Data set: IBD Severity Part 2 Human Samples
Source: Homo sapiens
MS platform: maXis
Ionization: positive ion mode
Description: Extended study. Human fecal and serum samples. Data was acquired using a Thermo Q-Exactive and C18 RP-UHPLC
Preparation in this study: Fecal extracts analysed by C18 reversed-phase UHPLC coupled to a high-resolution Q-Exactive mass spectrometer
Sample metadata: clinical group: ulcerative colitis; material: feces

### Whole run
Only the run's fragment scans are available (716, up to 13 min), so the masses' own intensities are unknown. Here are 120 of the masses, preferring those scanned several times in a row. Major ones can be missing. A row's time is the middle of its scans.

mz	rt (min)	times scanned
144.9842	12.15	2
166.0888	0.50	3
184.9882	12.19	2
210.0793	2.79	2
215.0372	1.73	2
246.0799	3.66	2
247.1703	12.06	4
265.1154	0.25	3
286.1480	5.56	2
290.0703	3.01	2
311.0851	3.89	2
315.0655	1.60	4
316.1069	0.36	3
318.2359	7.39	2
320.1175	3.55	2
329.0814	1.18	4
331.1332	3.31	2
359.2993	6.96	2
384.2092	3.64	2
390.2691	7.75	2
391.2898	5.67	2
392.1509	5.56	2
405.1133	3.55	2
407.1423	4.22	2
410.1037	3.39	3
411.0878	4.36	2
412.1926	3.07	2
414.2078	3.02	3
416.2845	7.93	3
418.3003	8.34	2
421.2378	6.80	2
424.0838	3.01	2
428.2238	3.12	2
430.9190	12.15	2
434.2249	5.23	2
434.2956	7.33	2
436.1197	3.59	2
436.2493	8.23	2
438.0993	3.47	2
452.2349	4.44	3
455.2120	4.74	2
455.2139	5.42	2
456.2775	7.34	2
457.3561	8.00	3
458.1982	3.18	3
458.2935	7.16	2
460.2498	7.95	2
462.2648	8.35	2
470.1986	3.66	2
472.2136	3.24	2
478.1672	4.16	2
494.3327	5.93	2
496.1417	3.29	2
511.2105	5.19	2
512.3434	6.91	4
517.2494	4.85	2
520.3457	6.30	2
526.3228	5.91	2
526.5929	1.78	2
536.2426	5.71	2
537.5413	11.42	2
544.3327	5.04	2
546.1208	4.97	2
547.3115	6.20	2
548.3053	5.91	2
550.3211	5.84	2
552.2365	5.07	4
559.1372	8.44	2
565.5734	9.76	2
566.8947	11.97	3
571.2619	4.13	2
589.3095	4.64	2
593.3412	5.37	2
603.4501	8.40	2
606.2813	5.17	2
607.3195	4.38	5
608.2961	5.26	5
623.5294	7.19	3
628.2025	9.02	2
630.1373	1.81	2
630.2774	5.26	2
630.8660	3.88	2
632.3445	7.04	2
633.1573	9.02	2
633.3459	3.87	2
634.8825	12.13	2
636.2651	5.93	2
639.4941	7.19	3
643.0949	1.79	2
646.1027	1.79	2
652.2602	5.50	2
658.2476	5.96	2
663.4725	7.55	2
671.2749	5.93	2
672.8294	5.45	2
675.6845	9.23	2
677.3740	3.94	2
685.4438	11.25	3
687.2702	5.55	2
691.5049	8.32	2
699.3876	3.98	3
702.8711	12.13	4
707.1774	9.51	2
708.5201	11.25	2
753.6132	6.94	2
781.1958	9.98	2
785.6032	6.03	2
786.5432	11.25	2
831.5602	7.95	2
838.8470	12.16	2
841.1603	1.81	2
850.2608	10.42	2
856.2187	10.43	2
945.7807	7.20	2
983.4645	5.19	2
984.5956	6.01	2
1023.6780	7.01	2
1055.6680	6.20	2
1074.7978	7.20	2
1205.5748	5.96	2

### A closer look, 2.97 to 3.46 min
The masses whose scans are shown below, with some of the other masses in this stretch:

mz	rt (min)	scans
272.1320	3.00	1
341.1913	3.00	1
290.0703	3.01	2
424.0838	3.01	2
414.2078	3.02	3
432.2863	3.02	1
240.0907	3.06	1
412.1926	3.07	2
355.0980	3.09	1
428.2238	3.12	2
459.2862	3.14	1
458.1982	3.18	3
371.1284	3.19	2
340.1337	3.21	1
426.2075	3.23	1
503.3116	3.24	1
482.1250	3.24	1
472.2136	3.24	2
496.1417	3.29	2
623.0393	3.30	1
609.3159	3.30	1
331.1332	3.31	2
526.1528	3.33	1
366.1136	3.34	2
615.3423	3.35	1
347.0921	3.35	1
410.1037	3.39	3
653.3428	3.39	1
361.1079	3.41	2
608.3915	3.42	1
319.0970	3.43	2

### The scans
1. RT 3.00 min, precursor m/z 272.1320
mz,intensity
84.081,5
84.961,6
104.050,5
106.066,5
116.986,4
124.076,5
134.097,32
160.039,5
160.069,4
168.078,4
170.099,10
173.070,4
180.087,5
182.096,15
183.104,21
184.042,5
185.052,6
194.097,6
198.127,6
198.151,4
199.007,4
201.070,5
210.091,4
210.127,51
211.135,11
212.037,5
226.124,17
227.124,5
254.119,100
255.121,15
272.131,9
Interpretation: Ion C16H18NO3+, likely [M+H]+ of C16H17NO3; structure open. (p = 0.86).
Peak assignments:
  84.081 C5H10N+
  104.050 C7H6N+
  106.066 C7H8N+
  124.076 C7H10NO+
  134.097 C9H12N+
  160.039 C9H6NO2+
  182.096 C13H12N+
  194.097 C14H12N+
  198.127 C14H16N+
  201.070 C16H9+
  210.091 C14H12NO+
  210.127 C15H16N+
  226.124 C15H16NO+
  254.119 C16H16NO2+

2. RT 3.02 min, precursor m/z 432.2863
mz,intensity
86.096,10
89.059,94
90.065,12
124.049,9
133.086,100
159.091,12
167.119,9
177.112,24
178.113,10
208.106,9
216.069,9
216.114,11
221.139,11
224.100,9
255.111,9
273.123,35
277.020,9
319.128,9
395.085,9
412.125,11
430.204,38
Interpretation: [M+NH4]+ of C18H38O10, probably Nonaethylene glycol, OCCOCCOCCOCCOCCOCCOCCOCCOCCO. (p = 0.70). Class: Organooxygen compounds. A better scan would help confirm this.
Peak assignments:
  89.059 C4H9O2+ (*CCOCCO)
  133.086 C6H13O3+ (*CCOCCOCCO)
  177.112 C8H17O4+ (*CCOCCOCCOCCO)
  216.069 C5H14NO8+
  221.139 C10H21O5+ (*CCOCCOCCOCCOCCO)
Possible structures for C18H38O10 [M+NH4]+ (probability):
  Nonaethylene glycol, OCCOCCOCCOCCOCCOCCOCCOCCOCCO 70%
  something else 30%

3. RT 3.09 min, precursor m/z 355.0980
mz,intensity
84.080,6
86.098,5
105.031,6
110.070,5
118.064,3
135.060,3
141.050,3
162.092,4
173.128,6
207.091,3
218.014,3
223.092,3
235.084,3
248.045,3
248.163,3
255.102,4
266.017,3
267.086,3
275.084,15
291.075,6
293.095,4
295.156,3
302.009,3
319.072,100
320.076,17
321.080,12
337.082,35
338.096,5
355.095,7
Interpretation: Tentative composition C18H15N2O6+. (p = 0.65).
Peak assignments:
  105.031 C7H5O+
  291.075 C17H11N2O3+
  319.072 C18H11N2O4+
  337.082 C18H13N2O5+

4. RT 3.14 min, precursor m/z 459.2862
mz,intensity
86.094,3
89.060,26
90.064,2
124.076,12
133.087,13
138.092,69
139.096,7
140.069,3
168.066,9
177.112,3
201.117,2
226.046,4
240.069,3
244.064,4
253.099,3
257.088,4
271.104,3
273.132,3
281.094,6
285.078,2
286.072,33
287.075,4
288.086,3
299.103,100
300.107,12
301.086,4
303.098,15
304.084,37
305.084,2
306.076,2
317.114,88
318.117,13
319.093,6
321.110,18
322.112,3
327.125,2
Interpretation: Tentative composition C20H43O11+. A better scan would help confirm this. Much of the strong signal is not assigned to this ion.

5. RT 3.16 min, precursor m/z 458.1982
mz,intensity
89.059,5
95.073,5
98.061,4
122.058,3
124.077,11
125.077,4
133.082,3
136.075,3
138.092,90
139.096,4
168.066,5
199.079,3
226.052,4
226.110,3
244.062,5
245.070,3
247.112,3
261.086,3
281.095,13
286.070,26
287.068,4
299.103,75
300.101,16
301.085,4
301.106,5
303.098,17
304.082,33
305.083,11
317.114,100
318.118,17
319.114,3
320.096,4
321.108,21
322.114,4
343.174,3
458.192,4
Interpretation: Tentative composition C23H28N3O7+. (p = 0.82).
Peak assignments:
  89.059 C4H9O2+
  98.061 C5H8NO+
  124.077 C7H10NO+
  138.092 C8H12NO+
  168.066 C8H10NO3+
  281.095 C21H13O+
  286.070 C15H12NO5+
  287.068 C14H11N2O5+
  300.101 C20H14NO2+
  304.082 C15H14NO6+
  458.192 C23H28N3O7+ precursor

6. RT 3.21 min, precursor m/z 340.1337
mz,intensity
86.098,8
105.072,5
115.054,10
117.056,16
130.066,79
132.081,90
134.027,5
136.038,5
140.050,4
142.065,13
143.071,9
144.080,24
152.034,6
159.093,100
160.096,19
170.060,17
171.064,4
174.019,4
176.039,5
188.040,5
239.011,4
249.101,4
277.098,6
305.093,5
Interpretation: Ion C18H18N3O4+, likely [M+H]+ of C18H17N3O4; structure open. (p = 0.98). Class: Carboxylic acids and derivatives.
Peak assignments:
  115.054 C9H7+
  130.066 C9H8N+
  132.081 C9H10N+
  136.038 C7H6NO2+
  140.050 C10H6N+
  142.065 C10H8N+
  143.071 C7H11O3+
  144.080 C10H10N+
  152.034 C7H6NO3+
  170.060 C11H8NO+
  277.098 C17H13N2O2+
  305.093 C18H13N2O3+
Possible structures for C18H17N3O4 [M+H]+ (probability):
  NC(Cc1c[nH]c2ccccc12)C(=O)Nc1ccc(O)c(C(=O)O)c1 (in silico) 22%
  something else 78%

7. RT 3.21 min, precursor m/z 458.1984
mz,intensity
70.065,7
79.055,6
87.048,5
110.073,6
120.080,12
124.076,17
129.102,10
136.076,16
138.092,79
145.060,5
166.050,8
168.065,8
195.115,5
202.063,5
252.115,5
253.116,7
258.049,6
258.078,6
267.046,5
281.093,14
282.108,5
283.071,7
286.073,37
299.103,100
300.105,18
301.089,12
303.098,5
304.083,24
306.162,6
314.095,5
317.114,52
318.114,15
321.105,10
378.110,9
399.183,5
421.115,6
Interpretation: Tentative composition C23H28N3O7+. A better scan would help confirm this. (p = 0.77).
Peak assignments:
  70.065 C4H8N+
  79.055 C6H7+
  120.080 C8H10N+
  124.076 C7H10NO+
  129.102 C6H13N2O+
  136.076 C8H10NO+
  138.092 C8H12NO+
  145.060 C5H9N2O3+
  166.050 C8H8NO3+
  168.065 C8H10NO3+
  195.115 C15H15+
  202.063 C15H8N+
  252.115 C8H18N3O6+
  253.116 C12H17N2O4+
  258.049 C12H8N3O4+
  267.046 C12H11O7+
  286.073 C15H12NO5+
  304.083 C15H14NO6+
  314.095 C12H16N3O7+
  321.105 C15H17N2O6+
  378.110 C20H16N3O5+

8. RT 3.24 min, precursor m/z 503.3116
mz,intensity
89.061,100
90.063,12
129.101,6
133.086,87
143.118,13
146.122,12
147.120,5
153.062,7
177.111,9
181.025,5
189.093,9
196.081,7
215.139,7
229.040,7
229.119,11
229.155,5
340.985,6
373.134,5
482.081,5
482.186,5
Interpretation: [M+H]+ of C22H46O12, probably undecaethylene glycol, OCCOCCOCCOCCOCCOCCOCCOCCOCCOCCOCCO. (p = 0.78). Class: Organooxygen compounds. A better scan would help confirm this.
Peak assignments:
  89.061 C4H9O2+ (*CCOCCO)
  133.086 C6H13O3+ (*CCOCCOCCO)
  177.111 C8H17O4+ (*CCOCCOCCOCCO)
  229.119 C15H17O2+
Possible structures for C22H46O12 [M+H]+ (probability):
  undecaethylene glycol, OCCOCCOCCOCCOCCOCCOCCOCCOCCOCCOCCO 78%
  something else 22%

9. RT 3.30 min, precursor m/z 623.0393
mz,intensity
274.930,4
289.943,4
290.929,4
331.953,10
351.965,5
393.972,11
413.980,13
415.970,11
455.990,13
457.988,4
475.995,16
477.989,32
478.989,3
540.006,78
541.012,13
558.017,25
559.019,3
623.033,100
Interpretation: Reads as inorganic or metal-containing ion. A better scan would help confirm this. (p = 0.75)

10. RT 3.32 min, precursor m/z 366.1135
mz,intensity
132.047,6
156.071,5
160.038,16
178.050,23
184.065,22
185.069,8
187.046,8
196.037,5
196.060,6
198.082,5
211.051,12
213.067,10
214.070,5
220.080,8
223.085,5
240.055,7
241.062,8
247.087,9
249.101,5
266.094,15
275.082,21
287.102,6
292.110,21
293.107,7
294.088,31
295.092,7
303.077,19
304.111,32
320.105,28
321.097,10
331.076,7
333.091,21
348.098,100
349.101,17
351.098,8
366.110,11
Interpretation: [M+H]+ of C16H19N3O5S; probably Amoxicillin, CC1(C)SC2C(NC(=O)C(N)c3ccc(O)cc3)C(=O)N2C1C(=O)O or a near isomer. A better scan would help confirm this. (p = 0.77).
Peak assignments:
  132.047 C5H10NOS+
  160.038 C9H6NO2+
  196.060 C9H10NO4+
  213.067 C9H13N2O2S+
  214.070 C9H12NO5+
  220.080 C12H14NOS+
  223.085 C14H11N2O+
  247.087 C13H15N2OS+
  275.082 C14H15N2O2S+
  292.110 C14H18N3O2S+
  303.077 C15H15N2O3S+
  304.111 C15H18N3O2S+
  320.105 C15H18N3O3S+
  331.076 C16H15N2O4S+
  348.098 C16H18N3O4S+
  366.110 C16H20N3O5S+ precursor
Possible structures for C16H19N3O5S [M+H]+ (probability):
  Amoxicillin, CC1(C)SC2C(NC(=O)C(N)c3ccc(O)cc3)C(=O)N2C1C(=O)O 32%
  amoxicillin diketopiperazine, CC1(C)SC(C2NC(=O)C(c3ccc(O)cc3)NC2=O)NC1C(=O)O 5%
  CC1(C)SC2(N)C(C(=O)C(N)c3ccc(O)cc3)C(=O)N2C1C(=O)O 5%
  something else 58%

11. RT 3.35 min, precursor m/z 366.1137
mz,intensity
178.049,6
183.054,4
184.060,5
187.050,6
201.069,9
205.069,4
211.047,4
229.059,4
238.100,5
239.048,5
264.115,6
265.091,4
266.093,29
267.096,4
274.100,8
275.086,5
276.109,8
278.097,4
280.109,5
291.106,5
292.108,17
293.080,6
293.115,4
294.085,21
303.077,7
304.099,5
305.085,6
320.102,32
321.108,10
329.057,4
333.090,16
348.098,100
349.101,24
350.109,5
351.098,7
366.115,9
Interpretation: [M+H]+ of C16H19N3O5S; probably Amoxicillin, CC1(C)SC2C(NC(=O)C(N)c3ccc(O)cc3)C(=O)N2C1C(=O)O or a near isomer. A better scan would help confirm this. (p = 0.85).
Peak assignments:
  178.049 C9H8NO3+
  184.060 C8H10NO4+
  187.050 C10H7N2O2+
  229.059 C12H9N2O3+
  238.100 C11H16N3OS+
  239.048 C10H11N2O3S+
  264.115 C13H18N3OS+
  274.100 C14H16N3OS+
  275.086 C14H15N2O2S+
  280.109 C13H18N3O2S+
  292.108 C14H18N3O2S+
  293.080 C15H17O4S+
  293.115 C14H17N2O5+
  294.085 C16H12N3O3+
  303.077 C15H15N2O3S+
  320.102 C15H18N3O3S+
  348.098 C16H18N3O4S+
Possible structures for C16H19N3O5S [M+H]+ (probability):
  Amoxicillin, CC1(C)SC2C(NC(=O)C(N)c3ccc(O)cc3)C(=O)N2C1C(=O)O 36%
  amoxicillin diketopiperazine, CC1(C)SC(C2NC(=O)C(c3ccc(O)cc3)NC2=O)NC1C(=O)O 5%
  CC1(C)SC2(N)C(C(=O)C(N)c3ccc(O)cc3)C(=O)N2C1C(=O)O 5%
  something else 54%

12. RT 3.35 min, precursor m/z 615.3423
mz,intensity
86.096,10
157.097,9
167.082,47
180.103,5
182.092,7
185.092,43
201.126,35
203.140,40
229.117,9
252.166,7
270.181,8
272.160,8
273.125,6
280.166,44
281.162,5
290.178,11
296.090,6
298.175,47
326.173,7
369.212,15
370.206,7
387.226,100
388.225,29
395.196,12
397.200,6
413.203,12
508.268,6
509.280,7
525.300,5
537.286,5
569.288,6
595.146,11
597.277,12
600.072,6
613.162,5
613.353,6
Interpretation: Ion C27H47N6O10+, likely [M+H]+ of C27H46N6O10; structure open. (p = 0.82). Class: Polypeptides. A better scan would help confirm this.
Peak assignments:
  86.096 C5H12N+
  157.097 C7H13N2O2+
  167.082 C8H11N2O2+
  182.092 C8H12N3O2+
  185.092 C8H13N2O3+
  201.126 C14H17O+
  252.166 C8H22N5O4+
  290.178 C11H24N5O4+
  298.175 C14H24N3O4+
  326.173 C20H24NO3+
  395.196 C16H31N2O9+
  413.203 C18H29N4O7+
  525.300 C24H41N6O7+
  537.286 C21H41N6O10+
  569.288 C25H41N6O9+

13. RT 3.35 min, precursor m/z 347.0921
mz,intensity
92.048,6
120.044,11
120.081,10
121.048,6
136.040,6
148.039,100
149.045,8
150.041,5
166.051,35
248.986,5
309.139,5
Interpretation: Tentative composition C16H15N2O7+. A better scan would help confirm this. (p = 0.54).
Peak assignments:
  92.048 C6H6N+
  120.044 C7H6NO+
  120.081 C8H10N+
  121.048 C4H9O4+
  136.040 C7H6NO2+
  148.039 C8H6NO2+

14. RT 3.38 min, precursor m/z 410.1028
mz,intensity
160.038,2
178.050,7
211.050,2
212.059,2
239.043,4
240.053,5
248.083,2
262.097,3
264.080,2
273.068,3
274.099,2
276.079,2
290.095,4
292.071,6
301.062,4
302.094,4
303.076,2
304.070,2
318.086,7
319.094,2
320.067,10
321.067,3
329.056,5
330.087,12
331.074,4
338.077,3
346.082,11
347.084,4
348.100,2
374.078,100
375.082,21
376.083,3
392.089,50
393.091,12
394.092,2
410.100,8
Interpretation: Ion C20H16N3O7+, likely [M+H]+ of C20H15N3O7; structure open. (p = 0.96).
Peak assignments:
  178.050 C9H8NO3+
  292.071 C16H10N3O3+
  318.086 C18H12N3O3+
  320.067 C17H10N3O4+
  330.087 C19H12N3O3+
  346.082 C19H12N3O4+
  374.078 C20H12N3O5+
  392.089 C20H14N3O6+
  410.100 C20H16N3O7+ precursor

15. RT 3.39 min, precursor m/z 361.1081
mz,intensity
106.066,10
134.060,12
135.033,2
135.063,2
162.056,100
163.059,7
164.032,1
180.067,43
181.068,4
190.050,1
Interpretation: Ion C17H17N2O7+, likely [M+H]+ of C17H16N2O7; structure open. (p = 0.91).
Peak assignments:
  106.066 C7H8N+
  134.060 C8H8NO+
  162.056 C9H8NO2+

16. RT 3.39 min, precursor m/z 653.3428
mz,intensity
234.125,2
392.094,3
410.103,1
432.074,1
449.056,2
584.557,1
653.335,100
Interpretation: Tentative composition C28H54NaO15+. This ion alone may not settle the call. (p = 0.67)

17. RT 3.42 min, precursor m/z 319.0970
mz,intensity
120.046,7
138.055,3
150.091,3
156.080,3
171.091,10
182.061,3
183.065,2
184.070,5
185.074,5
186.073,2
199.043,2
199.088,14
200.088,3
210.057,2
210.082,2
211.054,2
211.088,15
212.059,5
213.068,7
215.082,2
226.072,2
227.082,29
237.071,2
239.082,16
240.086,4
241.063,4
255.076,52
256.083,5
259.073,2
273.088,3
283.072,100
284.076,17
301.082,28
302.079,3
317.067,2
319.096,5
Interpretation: Ion C15H15N2O6+, likely [M+H]+ of C15H14N2O6; structure open. (p = 0.74).
Peak assignments:
  171.091 C11H11N2+
  211.088 C13H11N2O+
  227.082 C13H11N2O2+
  239.082 C14H11N2O2+
  255.076 C14H11N2O3+
  283.072 C15H11N2O4+
  301.082 C15H13N2O5+

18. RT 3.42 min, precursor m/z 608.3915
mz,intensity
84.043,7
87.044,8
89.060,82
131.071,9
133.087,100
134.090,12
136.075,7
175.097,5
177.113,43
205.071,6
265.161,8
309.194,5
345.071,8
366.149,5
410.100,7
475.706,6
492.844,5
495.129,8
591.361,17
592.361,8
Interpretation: The ion is C26H58NO14+. (p = 0.99). Class: Organooxygen compounds.
Peak assignments:
  87.044 C4H7O2+
  89.060 C4H9O2+
  131.071 C6H11O3+
  133.087 C6H13O3+
  175.097 C8H15O4+
  205.071 C8H13O6+
  265.161 C12H25O6+
  591.361 C26H55O14+

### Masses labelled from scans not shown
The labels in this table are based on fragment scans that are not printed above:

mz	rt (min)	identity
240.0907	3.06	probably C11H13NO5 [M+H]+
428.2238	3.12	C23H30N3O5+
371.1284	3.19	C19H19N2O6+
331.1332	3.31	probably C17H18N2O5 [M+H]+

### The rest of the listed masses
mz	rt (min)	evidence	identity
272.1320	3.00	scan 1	probably C16H17NO3 [M+H]+
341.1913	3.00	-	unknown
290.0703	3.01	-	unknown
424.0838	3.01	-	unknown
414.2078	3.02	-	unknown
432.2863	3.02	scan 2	likely Nonaethylene glycol, C18H38O10 [M+NH4]+, usually a lab contaminant
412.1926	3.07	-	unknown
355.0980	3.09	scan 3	tentatively C18H15N2O6+
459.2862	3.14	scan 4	tentatively C20H43O11+ (the spectrum may be mixed)
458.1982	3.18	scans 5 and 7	tentatively C23H28N3O7+
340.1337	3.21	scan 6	probably C18H17N3O4 [M+H]+
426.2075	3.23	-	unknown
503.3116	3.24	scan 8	likely undecaethylene glycol, C22H46O12 [M+H]+, usually a lab contaminant
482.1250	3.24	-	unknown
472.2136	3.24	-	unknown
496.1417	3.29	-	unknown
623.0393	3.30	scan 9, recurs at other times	probably an inorganic or metal-containing ion (perhaps background, or a peak's tail)
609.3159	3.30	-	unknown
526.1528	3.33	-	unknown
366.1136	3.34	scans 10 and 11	likely Amoxicillin or an isomer, C16H19N3O5S [M+H]+
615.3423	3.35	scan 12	probably C27H46N6O10 [M+H]+
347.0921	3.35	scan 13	tentatively C16H15N2O7+
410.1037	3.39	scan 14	probably C20H15N3O7 [M+H]+
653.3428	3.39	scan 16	tentatively C28H54NaO15+
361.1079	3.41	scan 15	probably C17H16N2O7 [M+H]+
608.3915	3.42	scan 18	C26H58NO14+
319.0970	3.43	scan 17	probably C15H14N2O6 [M+H]+